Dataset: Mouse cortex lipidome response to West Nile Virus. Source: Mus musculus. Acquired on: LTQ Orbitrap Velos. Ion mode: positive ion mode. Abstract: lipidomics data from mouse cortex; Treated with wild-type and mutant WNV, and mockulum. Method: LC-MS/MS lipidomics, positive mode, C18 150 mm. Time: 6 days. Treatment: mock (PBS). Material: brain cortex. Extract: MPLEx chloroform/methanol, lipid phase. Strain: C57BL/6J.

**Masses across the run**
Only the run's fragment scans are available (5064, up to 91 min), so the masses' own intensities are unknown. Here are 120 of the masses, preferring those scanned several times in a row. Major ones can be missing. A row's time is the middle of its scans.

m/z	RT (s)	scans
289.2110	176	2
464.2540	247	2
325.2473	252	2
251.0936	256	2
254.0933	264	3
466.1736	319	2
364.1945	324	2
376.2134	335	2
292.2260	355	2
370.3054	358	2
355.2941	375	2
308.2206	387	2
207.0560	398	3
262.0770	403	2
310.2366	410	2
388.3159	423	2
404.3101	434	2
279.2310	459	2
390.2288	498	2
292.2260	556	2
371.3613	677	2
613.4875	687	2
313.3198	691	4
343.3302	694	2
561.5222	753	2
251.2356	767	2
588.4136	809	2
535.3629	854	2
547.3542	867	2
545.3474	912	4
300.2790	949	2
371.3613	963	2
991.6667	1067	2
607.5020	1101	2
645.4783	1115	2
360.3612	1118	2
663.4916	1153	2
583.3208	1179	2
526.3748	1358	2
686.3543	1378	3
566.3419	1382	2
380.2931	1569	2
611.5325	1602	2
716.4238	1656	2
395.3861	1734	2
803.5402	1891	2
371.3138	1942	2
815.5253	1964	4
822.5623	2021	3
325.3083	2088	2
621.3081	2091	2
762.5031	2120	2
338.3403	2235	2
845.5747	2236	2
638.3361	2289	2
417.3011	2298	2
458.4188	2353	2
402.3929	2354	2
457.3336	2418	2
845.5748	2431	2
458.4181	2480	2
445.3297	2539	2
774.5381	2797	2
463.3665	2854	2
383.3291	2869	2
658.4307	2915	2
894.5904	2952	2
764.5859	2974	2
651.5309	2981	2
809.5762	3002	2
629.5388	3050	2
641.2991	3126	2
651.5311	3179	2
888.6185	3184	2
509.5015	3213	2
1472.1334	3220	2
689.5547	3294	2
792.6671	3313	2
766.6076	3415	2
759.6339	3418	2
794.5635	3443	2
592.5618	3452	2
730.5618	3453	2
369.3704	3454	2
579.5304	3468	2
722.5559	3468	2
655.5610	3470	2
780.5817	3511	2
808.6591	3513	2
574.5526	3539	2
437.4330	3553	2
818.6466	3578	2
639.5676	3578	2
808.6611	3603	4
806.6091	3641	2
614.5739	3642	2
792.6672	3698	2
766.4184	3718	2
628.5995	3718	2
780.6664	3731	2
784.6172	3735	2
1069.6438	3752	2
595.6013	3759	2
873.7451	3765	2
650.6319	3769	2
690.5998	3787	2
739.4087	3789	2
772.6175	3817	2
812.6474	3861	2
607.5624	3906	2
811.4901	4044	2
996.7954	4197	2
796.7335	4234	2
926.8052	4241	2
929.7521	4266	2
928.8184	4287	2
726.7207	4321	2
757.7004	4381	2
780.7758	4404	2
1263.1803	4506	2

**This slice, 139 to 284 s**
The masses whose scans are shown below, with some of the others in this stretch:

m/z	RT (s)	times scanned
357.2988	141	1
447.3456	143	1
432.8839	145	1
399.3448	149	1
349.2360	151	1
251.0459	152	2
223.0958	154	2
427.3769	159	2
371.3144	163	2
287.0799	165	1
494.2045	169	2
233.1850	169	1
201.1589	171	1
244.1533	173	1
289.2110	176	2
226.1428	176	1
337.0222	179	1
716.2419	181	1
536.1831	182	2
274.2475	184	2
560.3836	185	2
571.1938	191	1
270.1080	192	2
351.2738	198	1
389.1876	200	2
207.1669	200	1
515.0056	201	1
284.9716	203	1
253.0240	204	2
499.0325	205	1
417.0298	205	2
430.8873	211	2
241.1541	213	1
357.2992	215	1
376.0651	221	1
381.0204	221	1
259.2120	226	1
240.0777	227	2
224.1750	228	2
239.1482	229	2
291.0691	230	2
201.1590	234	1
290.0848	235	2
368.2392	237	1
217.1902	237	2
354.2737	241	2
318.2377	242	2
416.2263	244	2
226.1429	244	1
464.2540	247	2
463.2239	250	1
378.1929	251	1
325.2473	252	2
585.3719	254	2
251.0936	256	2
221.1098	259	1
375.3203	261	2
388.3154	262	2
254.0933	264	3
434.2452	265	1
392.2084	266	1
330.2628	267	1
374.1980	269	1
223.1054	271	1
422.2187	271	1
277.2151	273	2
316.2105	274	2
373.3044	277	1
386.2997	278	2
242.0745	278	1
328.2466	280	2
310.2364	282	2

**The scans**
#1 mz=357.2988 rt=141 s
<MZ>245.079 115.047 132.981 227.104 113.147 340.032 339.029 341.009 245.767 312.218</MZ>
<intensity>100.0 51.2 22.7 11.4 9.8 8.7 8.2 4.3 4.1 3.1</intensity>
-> Composition C21H41O4+; not identified further. A better scan would help confirm this. Some main peaks are unassigned, so the spectrum may be mixed.

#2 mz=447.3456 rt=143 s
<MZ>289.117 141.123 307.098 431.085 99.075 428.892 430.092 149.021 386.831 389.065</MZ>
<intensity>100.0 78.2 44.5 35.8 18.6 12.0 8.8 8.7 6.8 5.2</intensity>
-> Ion formula probably C28H47O4+. A better scan would help confirm this. Some main peaks are unassigned, so the spectrum may be mixed.

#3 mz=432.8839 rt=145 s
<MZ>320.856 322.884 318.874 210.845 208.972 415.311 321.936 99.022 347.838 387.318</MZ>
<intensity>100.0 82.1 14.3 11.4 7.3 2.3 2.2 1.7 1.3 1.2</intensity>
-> Likely inorganic or metal-containing ion. A better scan would help confirm this.

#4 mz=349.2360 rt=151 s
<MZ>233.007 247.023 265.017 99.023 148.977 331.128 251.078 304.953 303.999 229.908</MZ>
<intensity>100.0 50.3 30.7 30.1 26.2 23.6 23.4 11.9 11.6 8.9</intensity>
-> Ion formula probably C21H33O4+. Some main peaks are unassigned, so the spectrum may be mixed.

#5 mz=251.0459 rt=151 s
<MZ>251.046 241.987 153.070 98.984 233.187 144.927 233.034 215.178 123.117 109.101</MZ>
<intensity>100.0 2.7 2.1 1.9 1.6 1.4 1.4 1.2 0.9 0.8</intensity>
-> Likely inorganic or metal-containing ion.

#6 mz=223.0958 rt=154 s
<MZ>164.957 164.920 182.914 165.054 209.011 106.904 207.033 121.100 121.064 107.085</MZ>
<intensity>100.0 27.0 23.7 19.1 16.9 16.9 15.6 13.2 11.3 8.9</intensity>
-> Ion formula probably C12H15O4+. The call may need more than this one scan. Some main peaks are unassigned, so the spectrum may be mixed.

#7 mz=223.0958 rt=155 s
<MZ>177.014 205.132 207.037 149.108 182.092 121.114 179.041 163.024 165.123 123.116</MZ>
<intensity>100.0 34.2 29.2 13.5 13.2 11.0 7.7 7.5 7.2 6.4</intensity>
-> Small ions: 149.108 C9H13N2+.

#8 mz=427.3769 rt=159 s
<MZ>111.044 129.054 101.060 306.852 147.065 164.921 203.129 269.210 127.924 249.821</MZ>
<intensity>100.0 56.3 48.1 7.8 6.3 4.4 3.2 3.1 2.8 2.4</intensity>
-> Likely formula C26H50O4 ([M+H]+, ion C26H51O4+).
Structure candidates for C26H50O4 [M+H]+, most likely first: 21% bis(8-methylnonyl) hexanedioate, CC(C)CCCCCCCOC(=O)CCCCC(=O)OCCCCCCCC(C)C | 8% didecyl hexanedioate, CCCCCCCCCCOC(=O)CCCCC(=O)OCCCCCCCCCC | 3% bis(5-methyl-2-propan-2-ylhexyl) hexanedioate, CC(C)CCC(COC(=O)CCCCC(=O)OCC(CCC(C)C)C(C)C)C(C)C | 68% something else
Fragment ions: 101.060 C5H9O2+ | 111.044 C6H7O2+ | 129.054 C6H9O3+ | 147.065 C6H11O4+

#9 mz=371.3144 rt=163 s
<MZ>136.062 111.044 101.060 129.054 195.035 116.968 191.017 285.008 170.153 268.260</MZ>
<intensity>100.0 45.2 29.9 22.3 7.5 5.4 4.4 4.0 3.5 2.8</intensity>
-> Ion formula probably C22H43O4+. Some main peaks are unassigned, so the spectrum may be mixed.

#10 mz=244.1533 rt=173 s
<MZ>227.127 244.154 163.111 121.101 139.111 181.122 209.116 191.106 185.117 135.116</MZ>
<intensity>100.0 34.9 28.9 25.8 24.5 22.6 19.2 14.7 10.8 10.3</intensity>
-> Composition C12H22NO4+; not identified further.
Fragment ions: 121.101 C9H13+ | 135.116 C10H15+ | 139.111 C9H15O+ | 163.111 C11H15O+ | 181.122 C11H17O2+ | 185.117 C10H17O3+ | 191.106 C12H15O2+ | 209.116 C12H17O3+ | 227.127 C12H19O4+ | 244.154 C12H22NO4+ precursor

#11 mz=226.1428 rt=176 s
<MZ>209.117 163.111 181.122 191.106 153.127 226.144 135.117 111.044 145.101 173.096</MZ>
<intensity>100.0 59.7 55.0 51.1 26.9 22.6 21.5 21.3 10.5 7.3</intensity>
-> Composition C12H20NO3+; not identified further.
Fragment ions: 111.044 C6H7O2+ | 135.117 C10H15+ | 145.101 C11H13+ | 153.127 C10H17O+ | 163.111 C11H15O+ | 173.096 C12H13O+ | 181.122 C11H17O2+ | 191.106 C12H15O2+ | 209.117 C12H17O3+ | 226.144 C12H20NO3+ precursor

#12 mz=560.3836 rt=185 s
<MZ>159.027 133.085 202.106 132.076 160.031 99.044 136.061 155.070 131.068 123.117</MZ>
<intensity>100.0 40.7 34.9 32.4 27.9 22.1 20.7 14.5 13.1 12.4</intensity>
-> Small ions: 133.085 C6H13O3+, 123.117 C9H15+, 99.044 C5H7O2+.

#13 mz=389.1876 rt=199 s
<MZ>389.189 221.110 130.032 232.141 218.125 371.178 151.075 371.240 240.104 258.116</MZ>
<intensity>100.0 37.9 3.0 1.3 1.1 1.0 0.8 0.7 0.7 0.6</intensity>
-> Ion formula probably C21H29N2O3S+.
Fragment ions: 130.032 C5H8NOS+ | 221.110 C12H17N2S+ | 389.189 C21H29N2O3S+ precursor

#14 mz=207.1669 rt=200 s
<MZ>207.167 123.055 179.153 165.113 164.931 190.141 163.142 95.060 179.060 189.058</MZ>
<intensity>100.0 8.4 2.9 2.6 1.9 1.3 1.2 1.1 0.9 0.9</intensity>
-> Losses from the precursor: NH3 to 190.141.

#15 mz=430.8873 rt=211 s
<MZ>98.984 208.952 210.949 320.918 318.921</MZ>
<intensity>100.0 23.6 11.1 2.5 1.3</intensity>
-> Likely inorganic or metal-containing ion.

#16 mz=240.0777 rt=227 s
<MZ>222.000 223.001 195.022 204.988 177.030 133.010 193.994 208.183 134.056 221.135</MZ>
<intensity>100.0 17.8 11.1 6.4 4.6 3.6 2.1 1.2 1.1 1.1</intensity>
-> Composition C12H15ClNO2+; not identified further. A better scan would help confirm this. Some main peaks are unassigned, so the spectrum may be mixed.

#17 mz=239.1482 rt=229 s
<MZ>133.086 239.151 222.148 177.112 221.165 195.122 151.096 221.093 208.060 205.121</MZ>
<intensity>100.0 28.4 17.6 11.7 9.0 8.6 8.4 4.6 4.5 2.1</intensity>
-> pentaethylene glycol, OCCOCCOCCOCCOCCO or a close isomer (C10H22O6, [M+H]+).
Structure candidates for C10H22O6 [M+H]+, most likely first: 45% pentaethylene glycol, OCCOCCOCCOCCOCCO | 55% something else
Fragment ions: 133.086 C6H13O3+ | 151.096 C6H15O4+ | 177.112 C8H17O4+ | 195.122 C8H19O5+ | 239.151 C10H23O6+ precursor

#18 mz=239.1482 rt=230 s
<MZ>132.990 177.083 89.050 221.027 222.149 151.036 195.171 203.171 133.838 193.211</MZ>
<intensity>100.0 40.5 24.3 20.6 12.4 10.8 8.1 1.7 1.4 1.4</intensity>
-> Composition C10H23O6+; not identified further. A better scan would help confirm this. Some main peaks are unassigned, so the spectrum may be mixed.

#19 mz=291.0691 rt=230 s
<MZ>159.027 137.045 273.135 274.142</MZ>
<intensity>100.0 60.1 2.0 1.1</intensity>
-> [M+Na]+ of C10H12N4O5; a weak lead is Inosine, O=c1nc[nH]c2c1ncn2C1OC(CO)C(O)C1O or something close to it.
Structure candidates for C10H12N4O5 [M+Na]+, most likely first: 48% Inosine, O=c1nc[nH]c2c1ncn2C1OC(CO)C(O)C1O | 52% something else
Fragment ions: 137.045 C5H5N4O+ | 159.027 C5H4N4NaO+

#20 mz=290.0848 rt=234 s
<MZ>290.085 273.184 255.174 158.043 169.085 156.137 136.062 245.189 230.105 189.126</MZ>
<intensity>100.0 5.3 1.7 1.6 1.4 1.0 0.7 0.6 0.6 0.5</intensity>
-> Composition C10H13N5NaO4+; not identified further. Another ion of the same compound would help confirm this.

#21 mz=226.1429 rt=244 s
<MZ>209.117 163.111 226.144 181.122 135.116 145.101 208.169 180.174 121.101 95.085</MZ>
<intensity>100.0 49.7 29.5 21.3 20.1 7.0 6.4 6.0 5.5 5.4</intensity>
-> Composition C12H20NO3+; not identified further.
Fragment ions: 95.085 C7H11+ | 121.101 C9H13+ | 135.116 C10H15+ | 145.101 C11H13+ | 163.111 C11H15O+ | 181.122 C11H17O2+ | 209.117 C12H17O3+ | 226.144 C12H20NO3+ precursor

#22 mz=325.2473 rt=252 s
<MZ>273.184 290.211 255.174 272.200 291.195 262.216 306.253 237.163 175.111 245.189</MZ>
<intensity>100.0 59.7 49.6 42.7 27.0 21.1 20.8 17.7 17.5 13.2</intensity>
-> Ion formula probably C18H33N2O3+. The call may need more than this one scan.

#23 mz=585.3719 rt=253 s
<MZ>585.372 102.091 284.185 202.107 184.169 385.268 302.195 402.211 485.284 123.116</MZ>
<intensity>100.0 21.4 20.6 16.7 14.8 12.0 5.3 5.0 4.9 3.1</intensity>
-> Ion formula probably C30H53N2O9+.
Fragment ions: 102.091 C5H12NO+ | 123.116 C9H15+ | 184.169 C11H22NO+ | 202.107 C9H16NO4+ | 284.185 C15H26NO4+ | 302.195 C15H28NO5+ | 385.268 C20H37N2O5+ | 402.211 C19H32NO8+ | 485.284 C24H41N2O8+ | 585.372 C30H53N2O9+ precursor

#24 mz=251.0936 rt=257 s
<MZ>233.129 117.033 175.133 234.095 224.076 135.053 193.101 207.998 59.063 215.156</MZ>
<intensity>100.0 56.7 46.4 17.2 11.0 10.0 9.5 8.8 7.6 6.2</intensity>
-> Composition C13H16ClN2O+; not identified further. A better scan would help confirm this. Some main peaks are unassigned, so the spectrum may be mixed.

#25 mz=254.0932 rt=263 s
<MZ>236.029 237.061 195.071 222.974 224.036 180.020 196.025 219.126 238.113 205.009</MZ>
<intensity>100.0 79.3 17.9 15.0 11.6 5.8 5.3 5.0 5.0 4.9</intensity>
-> Composition C13H17ClNO2+; not identified further. A better scan would help confirm this. Some main peaks are unassigned, so the spectrum may be mixed.

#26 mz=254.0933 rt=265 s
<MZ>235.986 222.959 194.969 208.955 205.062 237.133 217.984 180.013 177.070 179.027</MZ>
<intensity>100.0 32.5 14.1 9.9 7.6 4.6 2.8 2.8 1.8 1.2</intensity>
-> Composition C13H17ClNO2+; not identified further. A better scan would help confirm this. Some main peaks are unassigned, so the spectrum may be mixed.

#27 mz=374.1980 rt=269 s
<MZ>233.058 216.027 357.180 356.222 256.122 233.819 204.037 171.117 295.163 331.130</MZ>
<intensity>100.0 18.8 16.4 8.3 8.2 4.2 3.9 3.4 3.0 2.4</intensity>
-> Ion formula probably C21H29ClN3O+. A better scan would help confirm this.

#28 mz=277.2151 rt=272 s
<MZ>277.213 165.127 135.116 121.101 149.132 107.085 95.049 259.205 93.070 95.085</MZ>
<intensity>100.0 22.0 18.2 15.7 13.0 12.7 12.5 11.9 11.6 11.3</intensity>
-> C18H30O3, [M+H-H2O]+: FA 18:3;O or an isomer (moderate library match).
Fragment ions: 93.070 C7H9+ | 95.085 C7H11+ | 107.085 C8H11+ | 121.101 C9H13+ | 135.116 C10H15+ | 149.132 C11H17+ | 165.127 C11H17O+ | 259.205 C18H27O+ | 277.213 C18H29O2+ precursor

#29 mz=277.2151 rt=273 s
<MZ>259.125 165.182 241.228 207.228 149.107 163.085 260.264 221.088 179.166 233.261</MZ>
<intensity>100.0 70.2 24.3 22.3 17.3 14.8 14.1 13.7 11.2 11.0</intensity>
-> Composition C18H29O2+; not identified further. A better scan would help confirm this. Some main peaks are unassigned, so the spectrum may be mixed.

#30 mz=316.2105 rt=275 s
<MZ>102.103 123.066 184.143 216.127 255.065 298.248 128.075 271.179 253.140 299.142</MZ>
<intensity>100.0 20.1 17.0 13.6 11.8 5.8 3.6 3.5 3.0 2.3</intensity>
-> Ion formula probably C16H30NO5+. A better scan would help confirm this.

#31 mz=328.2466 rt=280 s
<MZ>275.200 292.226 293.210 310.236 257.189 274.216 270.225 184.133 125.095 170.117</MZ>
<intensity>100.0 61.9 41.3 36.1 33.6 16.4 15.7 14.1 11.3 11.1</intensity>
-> Composition C18H34NO4+; not identified further.
Fragment ions: 125.095 C8H13O+ | 170.117 C9H16NO2+ | 184.133 C10H18NO2+ | 257.189 C18H25O+ | 274.216 C18H28NO+ | 275.200 C18H27O2+ | 292.226 C18H30NO2+ | 293.210 C18H29O3+ | 310.236 C18H32NO3+

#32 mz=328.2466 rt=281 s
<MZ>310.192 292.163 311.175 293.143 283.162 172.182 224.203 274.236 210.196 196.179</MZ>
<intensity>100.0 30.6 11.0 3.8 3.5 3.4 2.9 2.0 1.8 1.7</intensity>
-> Composition C18H34NO4+; not identified further. A better scan would help confirm this. Some main peaks are unassigned, so the spectrum may be mixed.

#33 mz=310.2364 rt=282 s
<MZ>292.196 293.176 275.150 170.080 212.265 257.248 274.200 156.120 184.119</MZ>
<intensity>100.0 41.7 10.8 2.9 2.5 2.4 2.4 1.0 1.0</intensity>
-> Ion formula probably C18H32NO3+. Another ion of the same compound would help confirm this. Some main peaks are unassigned, so the spectrum may be mixed.

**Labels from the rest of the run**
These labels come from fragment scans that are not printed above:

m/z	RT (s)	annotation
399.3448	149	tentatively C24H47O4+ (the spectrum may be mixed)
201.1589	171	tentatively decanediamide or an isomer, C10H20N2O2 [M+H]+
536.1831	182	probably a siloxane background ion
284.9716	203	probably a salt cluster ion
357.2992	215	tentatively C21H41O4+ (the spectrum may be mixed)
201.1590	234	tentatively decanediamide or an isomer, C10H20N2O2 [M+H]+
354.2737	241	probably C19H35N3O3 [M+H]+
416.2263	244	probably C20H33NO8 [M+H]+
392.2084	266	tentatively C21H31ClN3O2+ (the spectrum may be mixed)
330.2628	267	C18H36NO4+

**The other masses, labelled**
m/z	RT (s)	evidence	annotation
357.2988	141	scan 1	probably C21H41O4+ (the spectrum may be mixed)
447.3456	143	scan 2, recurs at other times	tentatively C28H47O4+ (the spectrum may be mixed) (perhaps background, or a peak's tail)
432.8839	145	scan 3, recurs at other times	probably an inorganic or metal-containing ion (perhaps background, or a peak's tail)
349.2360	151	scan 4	tentatively C21H33O4+ (the spectrum may be mixed)
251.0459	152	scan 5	probably an inorganic or metal-containing ion
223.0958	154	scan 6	tentatively C12H15O4+ (the spectrum may be mixed)
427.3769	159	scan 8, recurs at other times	probably C26H50O4 [M+H]+ (perhaps background, or a peak's tail)
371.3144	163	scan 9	tentatively C22H43O4+ (the spectrum may be mixed)
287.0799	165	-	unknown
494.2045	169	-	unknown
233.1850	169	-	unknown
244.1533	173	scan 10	C12H22NO4+
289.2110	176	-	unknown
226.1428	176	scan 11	C12H20NO3+
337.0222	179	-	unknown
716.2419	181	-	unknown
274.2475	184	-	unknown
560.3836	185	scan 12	unknown
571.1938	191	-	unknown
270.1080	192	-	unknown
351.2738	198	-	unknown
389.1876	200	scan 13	tentatively C21H29N2O3S+
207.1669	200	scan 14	unknown
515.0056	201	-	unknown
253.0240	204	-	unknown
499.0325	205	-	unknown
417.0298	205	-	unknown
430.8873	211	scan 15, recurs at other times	probably an inorganic or metal-containing ion (perhaps background, or a peak's tail)
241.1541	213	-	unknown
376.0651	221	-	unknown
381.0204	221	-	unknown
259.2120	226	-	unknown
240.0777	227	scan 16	probably C12H15ClNO2+ (the spectrum may be mixed)
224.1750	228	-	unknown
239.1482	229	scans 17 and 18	pentaethylene glycol or an isomer, C10H22O6 [M+H]+, usually a lab contaminant
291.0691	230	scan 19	tentatively Inosine or an isomer, C10H12N4O5 [M+Na]+
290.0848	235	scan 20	probably C10H13N5NaO4+
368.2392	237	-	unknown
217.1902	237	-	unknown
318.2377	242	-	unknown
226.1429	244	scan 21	C12H20NO3+
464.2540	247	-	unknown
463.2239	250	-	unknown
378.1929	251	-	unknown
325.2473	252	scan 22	tentatively C18H33N2O3+
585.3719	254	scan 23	tentatively C30H53N2O9+
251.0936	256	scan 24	probably C13H16ClN2O+ (the spectrum may be mixed)
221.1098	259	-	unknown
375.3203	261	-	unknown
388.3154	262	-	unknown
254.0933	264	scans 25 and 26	probably C13H17ClNO2+ (the spectrum may be mixed)
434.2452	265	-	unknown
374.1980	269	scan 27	tentatively C21H29ClN3O+
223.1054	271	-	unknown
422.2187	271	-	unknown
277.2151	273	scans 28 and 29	tentatively FA 18:3;O or an isomer, C18H30O3 [M+H-H2O]+
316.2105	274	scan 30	tentatively C16H30NO5+
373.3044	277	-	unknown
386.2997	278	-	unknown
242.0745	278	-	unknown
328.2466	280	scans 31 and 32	C18H34NO4+
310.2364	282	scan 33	tentatively C18H32NO3+ (the spectrum may be mixed)